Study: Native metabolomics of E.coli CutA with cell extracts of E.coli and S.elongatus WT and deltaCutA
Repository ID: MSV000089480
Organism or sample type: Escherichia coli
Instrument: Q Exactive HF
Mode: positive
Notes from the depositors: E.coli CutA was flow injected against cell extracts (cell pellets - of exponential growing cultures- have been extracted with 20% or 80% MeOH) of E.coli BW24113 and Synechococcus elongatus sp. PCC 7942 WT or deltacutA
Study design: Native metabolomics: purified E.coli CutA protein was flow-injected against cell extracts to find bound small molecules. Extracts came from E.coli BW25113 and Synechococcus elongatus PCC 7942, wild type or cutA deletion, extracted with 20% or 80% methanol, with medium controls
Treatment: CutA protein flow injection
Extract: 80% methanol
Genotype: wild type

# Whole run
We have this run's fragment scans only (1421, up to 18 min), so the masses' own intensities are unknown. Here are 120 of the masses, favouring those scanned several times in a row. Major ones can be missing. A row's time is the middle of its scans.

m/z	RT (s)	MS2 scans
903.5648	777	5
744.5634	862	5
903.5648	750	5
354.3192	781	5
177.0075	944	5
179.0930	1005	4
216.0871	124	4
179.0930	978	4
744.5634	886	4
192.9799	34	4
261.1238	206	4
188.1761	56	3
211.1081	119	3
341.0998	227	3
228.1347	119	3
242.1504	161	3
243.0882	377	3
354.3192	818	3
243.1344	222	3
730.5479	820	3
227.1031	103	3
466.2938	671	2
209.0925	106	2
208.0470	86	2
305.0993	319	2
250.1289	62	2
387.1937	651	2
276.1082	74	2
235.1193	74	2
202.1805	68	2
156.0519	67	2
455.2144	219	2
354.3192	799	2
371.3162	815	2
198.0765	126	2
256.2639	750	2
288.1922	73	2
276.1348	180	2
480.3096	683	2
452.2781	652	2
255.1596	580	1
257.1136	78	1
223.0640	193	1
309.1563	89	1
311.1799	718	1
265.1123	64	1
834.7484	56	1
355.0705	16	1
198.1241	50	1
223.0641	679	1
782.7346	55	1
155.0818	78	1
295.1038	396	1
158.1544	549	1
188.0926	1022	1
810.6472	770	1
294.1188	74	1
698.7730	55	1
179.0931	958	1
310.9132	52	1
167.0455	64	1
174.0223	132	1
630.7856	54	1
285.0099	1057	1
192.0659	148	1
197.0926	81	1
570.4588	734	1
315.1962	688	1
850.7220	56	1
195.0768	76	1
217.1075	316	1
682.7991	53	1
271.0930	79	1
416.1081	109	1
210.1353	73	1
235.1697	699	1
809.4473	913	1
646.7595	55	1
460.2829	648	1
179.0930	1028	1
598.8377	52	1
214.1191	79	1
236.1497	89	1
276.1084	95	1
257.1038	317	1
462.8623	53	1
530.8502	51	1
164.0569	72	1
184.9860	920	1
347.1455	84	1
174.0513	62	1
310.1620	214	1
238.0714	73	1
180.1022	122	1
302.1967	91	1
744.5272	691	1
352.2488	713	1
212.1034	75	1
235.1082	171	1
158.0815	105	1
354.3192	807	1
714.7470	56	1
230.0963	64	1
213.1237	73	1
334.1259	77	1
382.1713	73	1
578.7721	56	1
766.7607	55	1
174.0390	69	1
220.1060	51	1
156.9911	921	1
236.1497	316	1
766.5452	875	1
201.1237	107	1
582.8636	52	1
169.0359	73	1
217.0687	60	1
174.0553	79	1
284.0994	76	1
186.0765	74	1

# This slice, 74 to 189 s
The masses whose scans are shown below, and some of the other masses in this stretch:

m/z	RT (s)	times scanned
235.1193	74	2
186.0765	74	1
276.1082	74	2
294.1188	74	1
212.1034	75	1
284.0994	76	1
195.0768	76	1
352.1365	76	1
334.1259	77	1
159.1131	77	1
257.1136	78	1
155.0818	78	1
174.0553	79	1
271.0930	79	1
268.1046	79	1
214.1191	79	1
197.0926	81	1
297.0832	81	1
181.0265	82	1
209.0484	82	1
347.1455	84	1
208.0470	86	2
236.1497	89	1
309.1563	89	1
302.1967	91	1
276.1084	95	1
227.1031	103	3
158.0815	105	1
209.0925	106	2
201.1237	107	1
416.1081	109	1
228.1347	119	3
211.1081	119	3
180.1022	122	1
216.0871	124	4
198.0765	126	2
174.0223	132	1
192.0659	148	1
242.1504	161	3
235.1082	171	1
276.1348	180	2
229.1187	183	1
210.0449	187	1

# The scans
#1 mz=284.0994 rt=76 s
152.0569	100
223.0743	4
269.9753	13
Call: Ion C10H14N5O5+, likely [M+H]+ of C10H13N5O5; structure open. Estimated probability 0.85.
Fragment ions: 152.0569 C5H6N5O+
Chance of each structure for C10H13N5O5 [M+H]+: Guanosine, Nc1nc2c(ncn2C2OC(CO)C(O)C2O)c(=O)[nH]1, p=0.28; Crotonoside, Nc1nc(O)nc2c1ncn2C1OC(CO)C(O)C1O, p=0.03; other, p=0.69

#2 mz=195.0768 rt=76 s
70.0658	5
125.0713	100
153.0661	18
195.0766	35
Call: [M+H-H2O]+ of C9H12N2O4; a weak lead is O=C(O)CC1NC(=O)C2CCCN2C1=O or something close to it. Estimated probability 0.60.
Fragment ions: 70.0658 C4H8N+; 125.0713 C6H9N2O+ loss of C3H2O2; 153.0661 C7H9N2O2+ loss of C2H2O; 195.0766 C9H11N2O3+ (precursor)

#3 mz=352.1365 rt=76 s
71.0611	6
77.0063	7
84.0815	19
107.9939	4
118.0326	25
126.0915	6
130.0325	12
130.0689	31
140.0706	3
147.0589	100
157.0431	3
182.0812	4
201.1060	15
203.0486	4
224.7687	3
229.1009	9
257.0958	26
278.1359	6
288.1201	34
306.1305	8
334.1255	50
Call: Ion C13H26N3O4S2+, likely [M+H]+ of C13H25N3O4S2; structure open. Estimated probability 0.95.
Fragment ions: 71.0611 C3H7N2+; 77.0063 C2H5OS+; 84.0815 C5H10N+; 107.9939 C2H6NS2+; 118.0326 C4H8NOS+; 126.0915 C7H12NO+; 130.0325 C5H8NOS+; 130.0689 C6H12NS+; 147.0589 C5H11N2OS+; 201.1060 C9H17N2OS+; 203.0486 C7H11N2O3S+; 229.1009 C10H17N2O2S+; 257.0958 C11H17N2O3S+; 278.1359 C11H24N3OS2+ loss of C2H2O3; 288.1201 C12H22N3OS2+ loss of CH2O2 + H2O; 306.1305 C12H24N3O2S2+ loss of CH2O2; 334.1255 C13H24N3O3S2+ loss of H2O

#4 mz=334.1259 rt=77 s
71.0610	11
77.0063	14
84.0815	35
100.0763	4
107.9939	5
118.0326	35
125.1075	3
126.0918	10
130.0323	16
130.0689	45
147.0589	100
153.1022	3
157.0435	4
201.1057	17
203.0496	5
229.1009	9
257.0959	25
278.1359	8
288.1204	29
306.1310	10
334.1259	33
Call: Comes out with scan 3, and together they fit one molecule, C13H25N3O4S2, as [M+H]+ there and [M+H-H2O]+ here. So this ion is probably C13H24N3O3S2+.
Fragment ions: 71.0610 C3H7N2+; 77.0063 C2H5OS+; 84.0815 C5H10N+; 107.9939 C2H6NS2+; 118.0326 C4H8NOS+; 126.0918 C7H12NO+; 130.0323 C5H8NOS+; 130.0689 C6H12NS+; 147.0589 C5H11N2OS+; 201.1057 C9H17N2OS+; 203.0496 C7H11N2O3S+; 229.1009 C10H17N2O2S+; 257.0959 C11H17N2O3S+ loss of C2H7NS; 278.1359 C11H24N3OS2+ loss of C2O2; 288.1204 C12H22N3OS2+ loss of CH2O2; 306.1310 C12H24N3O2S2+ loss of CO; 334.1259 C13H24N3O3S2+ (precursor)

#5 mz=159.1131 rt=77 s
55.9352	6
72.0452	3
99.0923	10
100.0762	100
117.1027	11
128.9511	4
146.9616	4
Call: Likely N-(3-acetamidopropyl)acetamide, CC(=O)NCCCNC(C)=O (C7H14N2O2, [M+H]+). Estimated probability 0.72. Likely class: Carboxylic acids and derivatives.
Fragment ions: 99.0923 C5H11N2+ loss of C2H4O2; 100.0762 C5H10NO+ (piece *CCCNC(C)=O); 117.1027 C5H13N2O+ loss of C2H2O
Chance of each structure for C7H14N2O2 [M+H]+: N-(3-acetamidopropyl)acetamide, CC(=O)NCCCNC(C)=O, p=0.72; other, p=0.28

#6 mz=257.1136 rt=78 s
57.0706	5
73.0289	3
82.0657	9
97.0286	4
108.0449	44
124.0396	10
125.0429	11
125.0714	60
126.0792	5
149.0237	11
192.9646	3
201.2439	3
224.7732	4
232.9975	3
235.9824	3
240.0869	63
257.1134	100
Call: [M+H]+ of C11H16N2O5; best candidate, uncertain: 1-(beta-Ribofuranosyl)-1,4-dihydronicotinamide, NC(=O)C1=CN(C2OC(CO)C(O)C2O)C=CC1. Estimated probability 0.57.
Fragment ions: 57.0706 C4H9+; 73.0289 C3H5O2+; 82.0657 C5H8N+; 97.0286 C5H5O2+; 108.0449 C6H6NO+; 124.0396 C6H6NO2+; 125.0714 C6H9N2O+; 149.0237 C8H5O3+; 240.0869 C11H14NO5+ loss of NH3; 257.1134 C11H17N2O5+ (precursor)
Chance of each structure for C11H16N2O5 [M+H]+: 1-(beta-Ribofuranosyl)-1,4-dihydronicotinamide, NC(=O)C1=CN(C2OC(CO)C(O)C2O)C=CC1, p=0.57; NC(=O)C1=CN(C2(O)COC(CO)C2O)C=CC1, p=0.03; other, p=0.40

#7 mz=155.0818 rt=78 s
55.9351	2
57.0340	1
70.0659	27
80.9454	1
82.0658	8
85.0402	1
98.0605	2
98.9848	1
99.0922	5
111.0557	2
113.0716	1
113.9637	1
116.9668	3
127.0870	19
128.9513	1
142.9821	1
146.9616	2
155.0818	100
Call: Ion formula C7H11N2O2+; adduct and structure open. Estimated probability 1.00. Likely class: Carboxylic acids and derivatives. May be an in-source fragment.
Fragment ions: 70.0659 C4H8N+ loss of C3H3NO2; 82.0658 C5H8N+ loss of C2H3NO2; 85.0402 C3H5N2O+ loss of C4H6O; 98.0605 C5H8NO+ loss of C2H3NO; 99.0922 C5H11N2+ loss of C2O2; 111.0557 C5H7N2O+ loss of C2H4O; 113.0716 C5H9N2O+ loss of C2H2O; 127.0870 C6H11N2O+ loss of CO; 155.0818 C7H11N2O2+ (precursor)

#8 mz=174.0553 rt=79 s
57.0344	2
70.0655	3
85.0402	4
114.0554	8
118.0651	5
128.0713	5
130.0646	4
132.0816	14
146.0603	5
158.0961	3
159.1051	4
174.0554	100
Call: Ion C10H8NO2+, likely [M+H]+ of C10H7NO2; structure open.

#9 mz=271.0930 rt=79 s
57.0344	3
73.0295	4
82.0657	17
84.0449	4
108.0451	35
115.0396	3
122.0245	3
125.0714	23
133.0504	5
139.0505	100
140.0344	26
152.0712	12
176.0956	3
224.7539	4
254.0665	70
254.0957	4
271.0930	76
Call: [M+H]+ of C11H14N2O6; best candidate, uncertain: 1 Beta-ribofuranosylpyridin-4-one 3-carboxamide, NC(=O)c1cn(C2OC(CO)C(O)C2O)ccc1=O. Estimated probability 0.51.
Fragment ions: 73.0295 C3H5O2+; 82.0657 C5H8N+; 84.0449 C4H6NO+; 108.0451 C6H6NO+; 125.0714 C6H9N2O+; 133.0504 C5H9O4+; 139.0505 C6H7N2O2+; 140.0344 C6H6NO3+; 152.0712 C8H10NO2+; 254.0665 C11H12NO6+ loss of NH3; 271.0930 C11H15N2O6+ (precursor)
Chance of each structure for C11H14N2O6 [M+H]+: 1 Beta-ribofuranosylpyridin-4-one 3-carboxamide, NC(=O)c1cn(C2OC(CO)C(O)C2O)ccc1=O, p=0.51; other, p=0.49

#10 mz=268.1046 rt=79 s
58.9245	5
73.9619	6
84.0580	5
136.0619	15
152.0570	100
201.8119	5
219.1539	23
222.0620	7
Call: Ion C10H14N5O4+, likely [M+H]+ of C10H13N5O4; structure open. Estimated probability 0.79.
Fragment ions: 136.0619 C5H6N5+; 152.0570 C5H6N5O+; 222.0620 C8H8N5O3+ loss of C2H6O
Chance of each structure for C10H13N5O4 [M+H]+: Nc1nc(=O)c2ncn(C3OC(CO)CC3O)c2[nH]1, p=0.11; 8-Oxo-2-deoxyadenosine, Nc1ncnc2c1[nH]c(=O)n2C1CC(O)C(CO)O1, p=0.07; 2'-Deoxyguanosine, N=c1nc(O)c2ncn(C3CC(O)C(CO)O3)c2[nH]1, p=0.06; 5-[6-(hydroxyamino)purin-9-yl]-2-(hydroxymethyl)oxolan-3-ol, OCC1OC(n2cnc3c(NO)ncnc32)CC1O, p=0.03; other, p=0.73

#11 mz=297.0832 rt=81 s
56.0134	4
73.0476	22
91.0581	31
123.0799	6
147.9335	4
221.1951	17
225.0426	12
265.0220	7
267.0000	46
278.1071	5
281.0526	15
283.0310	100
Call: Probably not a sample metabolite as such: iron adduct ion, FeC10H25O4S+. Estimated probability 0.68.

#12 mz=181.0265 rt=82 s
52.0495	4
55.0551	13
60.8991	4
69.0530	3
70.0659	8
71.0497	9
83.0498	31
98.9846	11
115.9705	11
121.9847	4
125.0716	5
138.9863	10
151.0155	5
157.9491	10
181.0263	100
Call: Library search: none. Formula: undetermined. Losses from the precursor: CH2O to 151.0155, H3PO4 to 83.0498. Low-mass fragments fit 83.0498 C5H7O+, 71.0497 C4H7O+.

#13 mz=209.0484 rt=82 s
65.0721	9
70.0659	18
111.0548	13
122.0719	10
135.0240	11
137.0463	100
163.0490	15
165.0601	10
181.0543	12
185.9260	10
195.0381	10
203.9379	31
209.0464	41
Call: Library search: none. Formula: undetermined. Losses from the precursor: CO to 181.0543. Low-mass fragments fit 137.0463 C5H5N4O+, 122.0719 C6H8N3+.

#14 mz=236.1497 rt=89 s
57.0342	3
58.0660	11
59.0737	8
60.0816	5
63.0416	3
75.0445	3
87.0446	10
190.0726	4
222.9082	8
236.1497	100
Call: Likely C[N+](C)(C)C(CCOCC(O)CO)C(=O)[O-] (C10H21NO5, [M+H]+). Estimated probability 0.72. Likely class: Carboxylic acids and derivatives.
Fragment ions: 57.0342 C3H5O+; 58.0660 C3H8N+; 60.0816 C3H10N+ protonated trimethylamine; 75.0445 C3H7O2+; 87.0446 C4H7O2+; 236.1497 C10H22NO5+ (precursor)
Chance of each structure for C10H21NO5 [M+H]+: C[N+](C)(C)C(CCOCC(O)CO)C(=O)[O-], p=0.72; other, p=0.28

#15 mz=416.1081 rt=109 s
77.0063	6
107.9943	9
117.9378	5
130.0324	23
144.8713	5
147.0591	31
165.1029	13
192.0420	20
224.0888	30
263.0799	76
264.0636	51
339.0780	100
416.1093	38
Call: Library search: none. Formula candidates: C18H23N3NaO3S2+, score 0.19. Low-mass fragments fit 165.1029 C9H13N2O+.

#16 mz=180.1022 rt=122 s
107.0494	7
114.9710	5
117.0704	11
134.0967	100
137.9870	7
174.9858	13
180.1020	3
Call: [M+H]+ of C10H13NO2; best candidate, uncertain: N-Methylphenylalanine, CNC(Cc1ccccc1)C(=O)O. Estimated probability 0.56.
Fragment ions: 107.0494 C7H7O+ loss of C3H7NO; 117.0704 C9H9+ loss of CH5NO2; 134.0967 C9H12N+ loss of CH2O2; 180.1020 C10H14NO2+ (precursor)
Chance of each structure for C10H13NO2 [M+H]+: N-Methylphenylalanine, CNC(Cc1ccccc1)C(=O)O, p=0.56; other, p=0.44

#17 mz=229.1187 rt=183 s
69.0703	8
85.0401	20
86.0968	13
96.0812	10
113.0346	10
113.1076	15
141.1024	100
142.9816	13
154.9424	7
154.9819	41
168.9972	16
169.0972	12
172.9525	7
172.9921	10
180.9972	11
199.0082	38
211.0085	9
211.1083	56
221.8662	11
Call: Best ion formula, uncertain: C10H17N2O4+. Estimated probability 0.84.
Fragment ions: 69.0703 C5H9+; 85.0401 C3H5N2O+; 86.0968 C5H12N+; 96.0812 C6H10N+; 113.0346 C4H5N2O2+; 113.1076 C6H13N2+; 141.1024 C7H13N2O+ loss of C3H4O3; 169.0972 C8H13N2O2+ loss of C2H4O2; 211.1083 C10H15N2O3+ loss of H2O
Chance of each structure for C10H16N2O4 [M+H]+: CC(C)CC1NC(=O)C(CC(=O)O)NC1=O, p=0.13; other, p=0.87

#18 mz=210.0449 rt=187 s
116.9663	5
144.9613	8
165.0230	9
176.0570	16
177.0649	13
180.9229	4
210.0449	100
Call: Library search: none. Formula: undetermined. Losses from the precursor: H2S to 176.0570, CH3NO to 165.0230.

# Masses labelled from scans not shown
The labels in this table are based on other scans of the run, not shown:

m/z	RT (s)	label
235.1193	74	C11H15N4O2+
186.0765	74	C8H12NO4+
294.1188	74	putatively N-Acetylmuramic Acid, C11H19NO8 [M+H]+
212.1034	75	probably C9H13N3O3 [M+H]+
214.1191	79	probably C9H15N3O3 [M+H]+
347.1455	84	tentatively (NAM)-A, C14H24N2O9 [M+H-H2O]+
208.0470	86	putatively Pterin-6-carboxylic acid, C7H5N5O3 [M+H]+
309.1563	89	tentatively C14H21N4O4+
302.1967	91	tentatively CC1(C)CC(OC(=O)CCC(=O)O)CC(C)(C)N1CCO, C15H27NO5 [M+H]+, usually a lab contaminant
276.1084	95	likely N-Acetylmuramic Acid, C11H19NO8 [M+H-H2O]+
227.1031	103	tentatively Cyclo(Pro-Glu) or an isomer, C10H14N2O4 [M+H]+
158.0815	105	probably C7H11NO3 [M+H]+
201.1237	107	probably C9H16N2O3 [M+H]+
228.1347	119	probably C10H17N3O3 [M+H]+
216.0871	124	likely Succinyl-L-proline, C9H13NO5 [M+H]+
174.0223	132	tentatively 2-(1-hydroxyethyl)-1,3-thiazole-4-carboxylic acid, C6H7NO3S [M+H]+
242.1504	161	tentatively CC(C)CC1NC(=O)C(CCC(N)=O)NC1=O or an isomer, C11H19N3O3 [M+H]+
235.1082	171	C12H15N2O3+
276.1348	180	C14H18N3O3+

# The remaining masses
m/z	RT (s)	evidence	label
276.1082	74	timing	probably [M+H-H2O]+ of the molecule that gives 294.1188 (putatively N-Acetylmuramic Acid)
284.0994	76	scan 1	probably C10H13N5O5 [M+H]+
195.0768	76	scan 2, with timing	tentatively O=C(O)CC1NC(=O)C2CCCN2C1=O or an isomer, C9H12N2O4 [M+H-H2O]+, though it may just be [M+H-NH3]+ of the molecule that gives 212.1034 (C9H13N3O3)
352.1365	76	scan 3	probably C13H25N3O4S2 [M+H]+
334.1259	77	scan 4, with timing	probably [M+H-H2O]+ of the molecule that gives 352.1365 (C13H25N3O4S2)
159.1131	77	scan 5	likely N-(3-acetamidopropyl)acetamide, C7H14N2O2 [M+H]+
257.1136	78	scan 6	tentatively 1-(beta-Ribofuranosyl)-1,4-dihydronicotinamide, C11H16N2O5 [M+H]+
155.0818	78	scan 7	C7H11N2O2+
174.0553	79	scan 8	probably C10H7NO2 [M+H]+
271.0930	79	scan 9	tentatively 1 Beta-ribofuranosylpyridin-4-one 3-carboxamide, C11H14N2O6 [M+H]+
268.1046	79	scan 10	probably C10H13N5O4 [M+H]+
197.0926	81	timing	probably [M+H-NH3]+ of the molecule that gives 214.1191 (C9H15N3O3)
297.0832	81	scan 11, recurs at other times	probably an iron adduct ion (perhaps background, or a peak's tail)
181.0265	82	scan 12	unlabelled
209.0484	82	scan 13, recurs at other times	unlabelled (perhaps background, or a peak's tail)
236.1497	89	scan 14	likely C[N+](C)(C)C(CCOCC(O)CO)C(=O)[O-], C10H21NO5 [M+H]+
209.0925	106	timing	probably [M+H-H2O]+ of the molecule that gives 227.1031 (tentatively Cyclo(Pro-Glu) or an isomer)
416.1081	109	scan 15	unlabelled
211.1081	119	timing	probably [M+H-NH3]+ of the molecule that gives 228.1347 (C10H17N3O3)
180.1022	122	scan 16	tentatively N-Methylphenylalanine, C10H13NO2 [M+H]+
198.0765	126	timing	probably [M+H-H2O]+ of the molecule that gives 216.0871 (likely Succinyl-L-proline)
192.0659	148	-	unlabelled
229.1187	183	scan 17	tentatively C10H17N2O4+
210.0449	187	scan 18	unlabelled

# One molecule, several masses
- At 74 s, 2 masses probably come from one molecule, putatively N-Acetylmuramic Acid (C11H19NO8): 294.1188 [M+H]+ and 276.1082 [M+H-H2O]+.
- At 76 s, 2 masses probably come from one molecule, C13H25N3O4S2: 352.1365 [M+H]+ and 334.1259 [M+H-H2O]+.
- At 79 s, 2 masses probably come from one molecule, C9H15N3O3: 214.1191 [M+H]+ and 197.0926 [M+H-NH3]+.
- At 103 s, 2 masses probably come from one molecule, tentatively Cyclo(Pro-Glu) or an isomer (C10H14N2O4): 227.1031 [M+H]+ and 209.0925 [M+H-H2O]+.
- At 119 s, 2 masses probably come from one molecule, C10H17N3O3: 228.1347 [M+H]+ and 211.1081 [M+H-NH3]+.
- At 124 s, 2 masses probably come from one molecule, likely Succinyl-L-proline (C9H13NO5): 216.0871 [M+H]+ and 198.0765 [M+H-H2O]+.